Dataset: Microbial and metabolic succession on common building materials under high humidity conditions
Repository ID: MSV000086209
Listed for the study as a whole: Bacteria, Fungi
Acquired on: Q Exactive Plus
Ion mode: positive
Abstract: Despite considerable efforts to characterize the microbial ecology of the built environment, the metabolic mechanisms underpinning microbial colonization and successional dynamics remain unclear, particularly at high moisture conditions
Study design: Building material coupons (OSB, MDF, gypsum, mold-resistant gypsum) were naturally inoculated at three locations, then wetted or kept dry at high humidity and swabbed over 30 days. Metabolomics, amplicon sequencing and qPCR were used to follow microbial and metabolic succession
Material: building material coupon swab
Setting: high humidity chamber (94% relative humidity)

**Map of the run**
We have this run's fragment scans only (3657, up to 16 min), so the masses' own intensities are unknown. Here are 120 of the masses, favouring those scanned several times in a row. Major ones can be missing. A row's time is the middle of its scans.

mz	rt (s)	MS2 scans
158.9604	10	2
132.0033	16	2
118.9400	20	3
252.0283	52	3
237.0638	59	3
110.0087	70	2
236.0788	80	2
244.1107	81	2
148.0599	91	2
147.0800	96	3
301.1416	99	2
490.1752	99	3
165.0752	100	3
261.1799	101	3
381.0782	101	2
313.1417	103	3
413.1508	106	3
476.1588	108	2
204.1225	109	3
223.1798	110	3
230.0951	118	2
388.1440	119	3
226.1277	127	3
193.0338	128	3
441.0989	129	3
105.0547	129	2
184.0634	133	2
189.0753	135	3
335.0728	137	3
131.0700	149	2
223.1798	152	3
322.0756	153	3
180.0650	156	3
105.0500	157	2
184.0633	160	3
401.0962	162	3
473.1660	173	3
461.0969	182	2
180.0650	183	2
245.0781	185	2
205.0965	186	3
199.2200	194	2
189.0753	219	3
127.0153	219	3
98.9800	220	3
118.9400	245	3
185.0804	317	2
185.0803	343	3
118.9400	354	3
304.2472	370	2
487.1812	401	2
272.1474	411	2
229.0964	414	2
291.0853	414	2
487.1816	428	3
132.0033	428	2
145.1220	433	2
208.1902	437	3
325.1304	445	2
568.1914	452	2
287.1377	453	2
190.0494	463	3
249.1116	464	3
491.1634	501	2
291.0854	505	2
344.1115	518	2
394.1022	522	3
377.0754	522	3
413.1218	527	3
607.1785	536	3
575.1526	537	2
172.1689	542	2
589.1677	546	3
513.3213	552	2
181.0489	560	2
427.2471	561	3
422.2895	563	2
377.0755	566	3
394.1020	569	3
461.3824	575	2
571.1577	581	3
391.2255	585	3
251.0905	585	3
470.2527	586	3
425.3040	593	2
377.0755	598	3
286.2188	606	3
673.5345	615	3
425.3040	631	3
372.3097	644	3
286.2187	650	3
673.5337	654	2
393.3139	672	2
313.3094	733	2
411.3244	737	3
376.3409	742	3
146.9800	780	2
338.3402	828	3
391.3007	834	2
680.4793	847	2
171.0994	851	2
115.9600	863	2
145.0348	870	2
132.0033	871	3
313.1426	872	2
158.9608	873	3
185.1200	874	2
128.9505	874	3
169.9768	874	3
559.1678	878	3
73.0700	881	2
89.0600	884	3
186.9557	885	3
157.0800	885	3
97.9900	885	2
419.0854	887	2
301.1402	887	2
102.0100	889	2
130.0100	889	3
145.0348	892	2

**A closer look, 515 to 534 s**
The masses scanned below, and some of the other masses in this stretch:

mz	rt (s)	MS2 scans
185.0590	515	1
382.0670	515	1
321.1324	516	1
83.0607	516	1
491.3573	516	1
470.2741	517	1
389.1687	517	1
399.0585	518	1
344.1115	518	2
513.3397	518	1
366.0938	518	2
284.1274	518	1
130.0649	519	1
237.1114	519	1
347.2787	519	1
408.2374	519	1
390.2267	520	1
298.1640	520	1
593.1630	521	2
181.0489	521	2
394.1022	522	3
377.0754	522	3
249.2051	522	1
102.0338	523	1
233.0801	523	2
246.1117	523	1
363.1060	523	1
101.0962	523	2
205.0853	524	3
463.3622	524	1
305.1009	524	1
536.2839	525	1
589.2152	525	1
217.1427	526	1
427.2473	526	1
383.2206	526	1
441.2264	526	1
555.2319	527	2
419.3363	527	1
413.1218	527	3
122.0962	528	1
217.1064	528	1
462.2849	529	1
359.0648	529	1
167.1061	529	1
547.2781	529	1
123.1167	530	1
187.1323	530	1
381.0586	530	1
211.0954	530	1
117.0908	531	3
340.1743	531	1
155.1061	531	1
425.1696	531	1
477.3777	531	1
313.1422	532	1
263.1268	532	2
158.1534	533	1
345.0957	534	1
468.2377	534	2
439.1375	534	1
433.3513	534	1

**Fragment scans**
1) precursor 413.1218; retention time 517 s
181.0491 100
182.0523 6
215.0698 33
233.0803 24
C22H21O8+; most likely C22H20O8 as [M+H]+. No structure assigned. Confidence 0.99.

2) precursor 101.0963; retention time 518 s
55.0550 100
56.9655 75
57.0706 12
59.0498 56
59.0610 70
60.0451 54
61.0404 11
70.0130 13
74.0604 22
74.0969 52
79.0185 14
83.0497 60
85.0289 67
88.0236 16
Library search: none. No formula scored well. Losses from the precursor: C3H6 to 59.0498, C2H6O to 55.0550. Fragments with one fitting formula: 59.0610 C2H7N2+, 59.0498 C3H7O+, 57.0706 C4H9+, 55.0550 C4H7+.

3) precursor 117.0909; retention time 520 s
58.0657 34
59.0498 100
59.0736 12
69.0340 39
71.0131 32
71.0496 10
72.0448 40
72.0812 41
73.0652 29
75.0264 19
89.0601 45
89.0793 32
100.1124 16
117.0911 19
Tentative composition C6H13O2+.

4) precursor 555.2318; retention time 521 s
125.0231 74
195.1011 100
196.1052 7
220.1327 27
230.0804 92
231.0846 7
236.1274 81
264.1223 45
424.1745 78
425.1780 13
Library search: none. Formula candidates: C29H35N2O9+ 0.17.

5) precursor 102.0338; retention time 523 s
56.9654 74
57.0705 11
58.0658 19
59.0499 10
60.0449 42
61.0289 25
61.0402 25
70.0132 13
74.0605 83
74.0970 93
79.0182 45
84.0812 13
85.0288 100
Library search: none. No formula scored well.

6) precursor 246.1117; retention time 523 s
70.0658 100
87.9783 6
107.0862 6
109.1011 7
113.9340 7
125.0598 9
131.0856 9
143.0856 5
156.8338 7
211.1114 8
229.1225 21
Tentative composition C14H16NO3+. Confidence 0.86.

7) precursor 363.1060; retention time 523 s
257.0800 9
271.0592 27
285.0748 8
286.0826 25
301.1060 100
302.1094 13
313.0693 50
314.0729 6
C18H19O8+; most likely C18H18O8 as [M+H]+. No structure assigned. Confidence 1.00. Class: Benzene and substituted derivatives.
Ranked candidates for C18H18O8 [M+H]+:
- COC(=O)c1cc(OC)cc(OC)c1Oc1cc(C)cc(O)c1C(=O)O (in silico) (6%)
- 8'-O-methylasterric acid, COC(=O)c1cc(O)cc(OC)c1Oc1cc(C)cc(OC)c1C(=O)O (5%)
- something else (89%)

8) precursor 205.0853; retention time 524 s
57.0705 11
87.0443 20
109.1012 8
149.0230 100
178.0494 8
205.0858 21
Composition C12H13O3+; not identified further. Confidence 1.00.

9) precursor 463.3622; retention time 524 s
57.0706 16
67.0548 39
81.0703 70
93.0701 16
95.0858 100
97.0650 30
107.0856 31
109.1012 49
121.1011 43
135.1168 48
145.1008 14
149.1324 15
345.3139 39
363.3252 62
C25H51O7+; most likely C25H50O7 as [M+H]+. No structure assigned. Confidence 0.94.

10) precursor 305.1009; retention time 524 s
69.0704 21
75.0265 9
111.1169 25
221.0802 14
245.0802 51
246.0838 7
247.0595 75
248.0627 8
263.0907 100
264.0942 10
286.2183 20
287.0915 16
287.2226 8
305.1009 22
Tentatively COc1cc(OC)c2c(O)c3c(cc2c1)OC(C)(O)CC3=O (C16H16O6, [M+H]+). Confidence 0.53.
Ranked candidates for C16H16O6 [M+H]+:
- COc1cc(OC)c2c(O)c3c(cc2c1)OC(C)(O)CC3=O (53%)
- something else (47%)

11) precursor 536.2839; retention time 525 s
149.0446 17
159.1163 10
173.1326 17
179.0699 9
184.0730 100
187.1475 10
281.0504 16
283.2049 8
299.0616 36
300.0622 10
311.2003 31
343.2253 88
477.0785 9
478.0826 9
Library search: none. No formula scored well. Fragments with one fitting formula: 173.1326 C13H17+, 159.1163 C12H15+.

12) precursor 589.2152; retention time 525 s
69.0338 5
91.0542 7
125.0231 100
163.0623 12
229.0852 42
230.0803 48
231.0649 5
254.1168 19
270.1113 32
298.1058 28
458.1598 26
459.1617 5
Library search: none. No formula scored well. Fragments with one fitting formula: 91.0542 C7H7+, 69.0338 C4H5O+.

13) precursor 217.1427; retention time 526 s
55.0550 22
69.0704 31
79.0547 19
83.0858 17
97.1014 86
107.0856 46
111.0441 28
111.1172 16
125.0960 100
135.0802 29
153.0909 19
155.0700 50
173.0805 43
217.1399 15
[M+H]+ of C11H20O4; a weak lead is 10-Methoxy-10-oxodecanoic acid, COC(=O)CCCCCCCCC(=O)O or something close to it. Confidence 0.51.

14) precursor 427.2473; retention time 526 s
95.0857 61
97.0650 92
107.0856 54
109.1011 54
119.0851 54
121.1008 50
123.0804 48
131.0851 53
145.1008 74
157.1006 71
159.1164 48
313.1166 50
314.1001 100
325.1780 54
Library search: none. No formula scored well. Fragments with one fitting formula: 157.1006 C12H13+, 145.1008 C11H13+, 109.1011 C8H13+, 97.0650 C6H9O+, 95.0857 C7H11+.

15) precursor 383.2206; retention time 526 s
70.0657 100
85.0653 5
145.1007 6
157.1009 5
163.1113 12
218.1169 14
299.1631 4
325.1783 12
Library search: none. No formula scored well. Fragments with one fitting formula: 157.1009 C12H13+, 145.1007 C11H13+, 85.0653 C5H9O+, 70.0657 C4H8N+. Possible markers: 70.0657 (proline immonium).

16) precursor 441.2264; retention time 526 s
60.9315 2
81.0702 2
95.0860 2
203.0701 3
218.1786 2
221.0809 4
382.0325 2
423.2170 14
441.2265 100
Tentative composition C26H33O6+. Confidence 0.74.

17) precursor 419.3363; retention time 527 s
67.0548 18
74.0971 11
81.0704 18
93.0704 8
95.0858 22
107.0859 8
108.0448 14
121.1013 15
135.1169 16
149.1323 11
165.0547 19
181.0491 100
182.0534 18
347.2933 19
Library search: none. No formula scored well. Fragments with one fitting formula: 135.1169 C10H15+, 121.1013 C9H13+, 95.0858 C7H11+, 81.0704 C6H9+, 67.0548 C5H7+.

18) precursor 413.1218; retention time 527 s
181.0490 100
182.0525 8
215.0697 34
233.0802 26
C22H21O8+; most likely C22H20O8 as [M+H]+. No structure assigned. Confidence 0.99.

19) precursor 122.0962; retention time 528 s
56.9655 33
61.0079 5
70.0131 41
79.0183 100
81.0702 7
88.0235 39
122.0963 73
Composition C8H12N+; not identified further. This scan alone may not settle the call. Much of the strong signal is not assigned to this ion.

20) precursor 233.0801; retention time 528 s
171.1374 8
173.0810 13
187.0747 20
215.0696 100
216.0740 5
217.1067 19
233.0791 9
Composition C13H13O4+; not identified further. Confidence 1.00.

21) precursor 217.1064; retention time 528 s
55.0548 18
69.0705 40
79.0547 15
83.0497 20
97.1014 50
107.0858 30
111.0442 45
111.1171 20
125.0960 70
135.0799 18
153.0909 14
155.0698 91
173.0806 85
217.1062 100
Composition C10H17O5+; not identified further. Confidence 0.93.

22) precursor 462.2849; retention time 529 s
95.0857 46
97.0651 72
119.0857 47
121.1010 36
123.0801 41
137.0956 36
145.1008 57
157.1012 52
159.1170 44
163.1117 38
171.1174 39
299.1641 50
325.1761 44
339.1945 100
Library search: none. No formula scored well. Fragments with one fitting formula: 157.1012 C12H13+, 145.1008 C11H13+, 119.0857 C9H11+, 97.0651 C6H9O+, 95.0857 C7H11+.

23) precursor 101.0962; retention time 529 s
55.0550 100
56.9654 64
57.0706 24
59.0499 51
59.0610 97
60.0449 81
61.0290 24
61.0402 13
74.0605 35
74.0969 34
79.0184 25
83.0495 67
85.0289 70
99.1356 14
Tentative composition C6H13O+. Much of the strong signal is not assigned to this ion.

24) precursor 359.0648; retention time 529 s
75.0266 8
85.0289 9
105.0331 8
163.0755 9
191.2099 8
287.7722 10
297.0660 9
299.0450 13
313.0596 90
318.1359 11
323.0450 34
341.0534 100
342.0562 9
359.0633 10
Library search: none. Formula candidates: C12H15N4O7S+ 0.69. The first would be C12H14N4O7S as [M+H]+. Losses from the precursor: 2 H2O to 323.0450, CH2O2 to 313.0596, C2H4O2 to 299.0450. Fragments with one fitting formula: 85.0289 C4H5O2+.

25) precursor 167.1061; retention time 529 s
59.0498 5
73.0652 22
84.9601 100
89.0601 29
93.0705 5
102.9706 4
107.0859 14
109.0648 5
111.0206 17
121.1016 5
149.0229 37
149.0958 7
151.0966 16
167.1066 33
C10H15O2+; most likely C10H14O2 as [M+H]+. No structure assigned. Much of the strong signal is not assigned to this ion.

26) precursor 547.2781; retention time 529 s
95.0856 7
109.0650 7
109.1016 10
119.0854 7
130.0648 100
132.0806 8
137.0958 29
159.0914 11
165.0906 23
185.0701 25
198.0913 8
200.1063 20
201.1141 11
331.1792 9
C32H39N2O6+; most likely C32H38N2O6 as [M+H]+. No structure assigned. Confidence 0.85.

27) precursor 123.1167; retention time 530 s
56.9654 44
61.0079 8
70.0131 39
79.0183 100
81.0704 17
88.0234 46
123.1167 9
Tentative composition C9H15+. Much of the strong signal is not assigned to this ion.

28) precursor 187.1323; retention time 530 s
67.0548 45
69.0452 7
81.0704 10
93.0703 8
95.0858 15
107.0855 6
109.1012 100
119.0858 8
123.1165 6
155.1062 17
C10H19O3+; most likely C10H18O3 as [M+H]+. No structure assigned. Confidence 0.97.
Ranked candidates for C10H18O3 [M+H]+:
- Methyl 9-oxononanoate, COC(=O)CCCCCCCC=O (33%)
- something else (67%)

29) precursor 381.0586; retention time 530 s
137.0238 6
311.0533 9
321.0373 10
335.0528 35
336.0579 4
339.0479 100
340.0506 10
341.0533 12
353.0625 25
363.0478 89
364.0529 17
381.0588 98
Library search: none. No formula scored well. Losses from the precursor: H2O to 363.0478, C2H2O to 339.0479, CH2O2 to 335.0528.

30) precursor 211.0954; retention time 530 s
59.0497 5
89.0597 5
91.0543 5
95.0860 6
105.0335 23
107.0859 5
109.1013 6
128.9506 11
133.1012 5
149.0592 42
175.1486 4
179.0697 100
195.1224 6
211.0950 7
C11H15O4+; most likely C11H14O4 as [M+H]+. No structure assigned. Confidence 0.98. Class: Benzene and substituted derivatives.

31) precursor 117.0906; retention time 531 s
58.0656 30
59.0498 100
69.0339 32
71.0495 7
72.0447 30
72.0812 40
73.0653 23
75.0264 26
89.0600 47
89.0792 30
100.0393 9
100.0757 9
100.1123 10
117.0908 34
Tentative composition C6H13O2+. Confidence 0.76.

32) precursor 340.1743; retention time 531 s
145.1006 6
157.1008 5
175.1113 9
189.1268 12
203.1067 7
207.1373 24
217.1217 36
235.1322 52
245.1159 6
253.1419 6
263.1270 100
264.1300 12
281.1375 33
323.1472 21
C17H26NO6+; most likely C17H22O6 as [M+NH4]+. No structure assigned. Confidence 0.99.

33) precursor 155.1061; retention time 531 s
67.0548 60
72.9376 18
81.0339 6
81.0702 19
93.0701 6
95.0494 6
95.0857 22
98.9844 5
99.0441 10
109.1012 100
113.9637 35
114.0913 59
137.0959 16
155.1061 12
C9H15O2+; most likely C9H14O2 as [M+H]+. No structure assigned. Confidence 0.90.
Ranked candidates for C9H14O2 [M+H]+:
- 5-pent-1-enyloxolan-2-one, CCCC=CC1CCC(=O)O1 (14%)
- something else (86%)

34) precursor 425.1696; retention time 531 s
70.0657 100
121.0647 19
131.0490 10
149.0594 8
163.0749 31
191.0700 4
Tentative composition C23H25N2O6+. Confidence 0.66.

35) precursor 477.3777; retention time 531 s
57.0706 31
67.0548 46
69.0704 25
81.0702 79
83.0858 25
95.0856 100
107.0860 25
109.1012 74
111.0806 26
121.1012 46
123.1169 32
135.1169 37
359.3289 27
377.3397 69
C26H53O7+; most likely C26H52O7 as [M+H]+. No structure assigned. Confidence 0.91.

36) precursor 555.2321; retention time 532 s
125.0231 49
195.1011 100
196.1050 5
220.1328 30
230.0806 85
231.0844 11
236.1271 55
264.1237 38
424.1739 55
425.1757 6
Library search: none. Formula candidates: C29H35N2O9+ 0.16.

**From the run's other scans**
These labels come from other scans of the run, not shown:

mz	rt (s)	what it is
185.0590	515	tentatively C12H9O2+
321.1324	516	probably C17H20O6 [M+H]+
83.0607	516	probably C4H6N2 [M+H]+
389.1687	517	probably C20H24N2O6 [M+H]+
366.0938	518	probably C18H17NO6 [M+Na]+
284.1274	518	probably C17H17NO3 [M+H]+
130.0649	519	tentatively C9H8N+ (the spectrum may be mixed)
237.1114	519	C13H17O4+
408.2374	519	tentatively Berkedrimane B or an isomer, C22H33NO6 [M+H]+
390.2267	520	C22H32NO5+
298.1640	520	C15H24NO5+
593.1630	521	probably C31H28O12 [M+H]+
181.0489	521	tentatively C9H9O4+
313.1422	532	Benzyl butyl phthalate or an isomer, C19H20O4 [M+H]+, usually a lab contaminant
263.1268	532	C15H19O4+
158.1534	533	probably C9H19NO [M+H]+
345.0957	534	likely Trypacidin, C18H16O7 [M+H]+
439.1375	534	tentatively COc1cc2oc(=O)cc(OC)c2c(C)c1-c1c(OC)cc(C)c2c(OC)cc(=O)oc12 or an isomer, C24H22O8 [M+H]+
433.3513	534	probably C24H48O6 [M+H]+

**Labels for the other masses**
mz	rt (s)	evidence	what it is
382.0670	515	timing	probably [M+K]+ of the molecule that gives 366.0938 (C18H17NO6)
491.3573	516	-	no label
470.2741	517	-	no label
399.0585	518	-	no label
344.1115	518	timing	probably [M+H]+ of the molecule that gives 366.0938 (C18H17NO6)
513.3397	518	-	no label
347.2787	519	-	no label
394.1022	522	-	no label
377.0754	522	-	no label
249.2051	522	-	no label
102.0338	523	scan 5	no label
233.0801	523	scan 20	C13H13O4+
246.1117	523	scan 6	tentatively C14H16NO3+
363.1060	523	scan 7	probably C18H18O8 [M+H]+
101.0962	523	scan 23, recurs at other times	tentatively C6H13O+ (the spectrum may be mixed) (perhaps background, or a peak's tail)
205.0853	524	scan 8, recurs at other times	C12H13O3+ (perhaps background, or a peak's tail)
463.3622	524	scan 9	probably C25H50O7 [M+H]+
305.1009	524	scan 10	tentatively COc1cc(OC)c2c(O)c3c(cc2c1)OC(C)(O)CC3=O, C16H16O6 [M+H]+
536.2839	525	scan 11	no label
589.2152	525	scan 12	no label
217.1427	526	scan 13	tentatively 10-Methoxy-10-oxodecanoic acid or an isomer, C11H20O4 [M+H]+, usually a lab contaminant
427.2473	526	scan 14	no label
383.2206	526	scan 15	no label
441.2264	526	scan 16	tentatively C26H33O6+
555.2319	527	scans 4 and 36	no label
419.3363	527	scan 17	no label
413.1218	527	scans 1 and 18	probably C22H20O8 [M+H]+
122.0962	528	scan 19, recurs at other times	probably C8H12N+ (the spectrum may be mixed) (perhaps background, or a peak's tail)
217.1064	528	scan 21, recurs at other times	C10H17O5+ (perhaps background, or a peak's tail)
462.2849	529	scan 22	no label
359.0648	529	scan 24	no label
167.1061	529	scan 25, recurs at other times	probably C10H14O2 [M+H]+ (the spectrum may be mixed) (perhaps background, or a peak's tail)
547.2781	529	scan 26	probably C32H38N2O6 [M+H]+
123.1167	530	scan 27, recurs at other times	tentatively C9H15+ (the spectrum may be mixed) (perhaps background, or a peak's tail)
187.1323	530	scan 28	probably C10H18O3 [M+H]+
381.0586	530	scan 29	no label
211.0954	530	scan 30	probably C11H14O4 [M+H]+
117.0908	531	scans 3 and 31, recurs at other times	tentatively C6H13O2+ (perhaps background, or a peak's tail)
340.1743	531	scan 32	probably C17H22O6 [M+NH4]+
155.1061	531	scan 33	probably C9H14O2 [M+H]+
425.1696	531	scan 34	tentatively C23H25N2O6+
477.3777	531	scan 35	probably C26H52O7 [M+H]+
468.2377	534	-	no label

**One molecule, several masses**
- At 518 s, 3 masses probably come from one molecule, C18H17NO6: 366.0938 [M+Na]+, 344.1115 [M+H]+ and 382.0670 [M+K]+.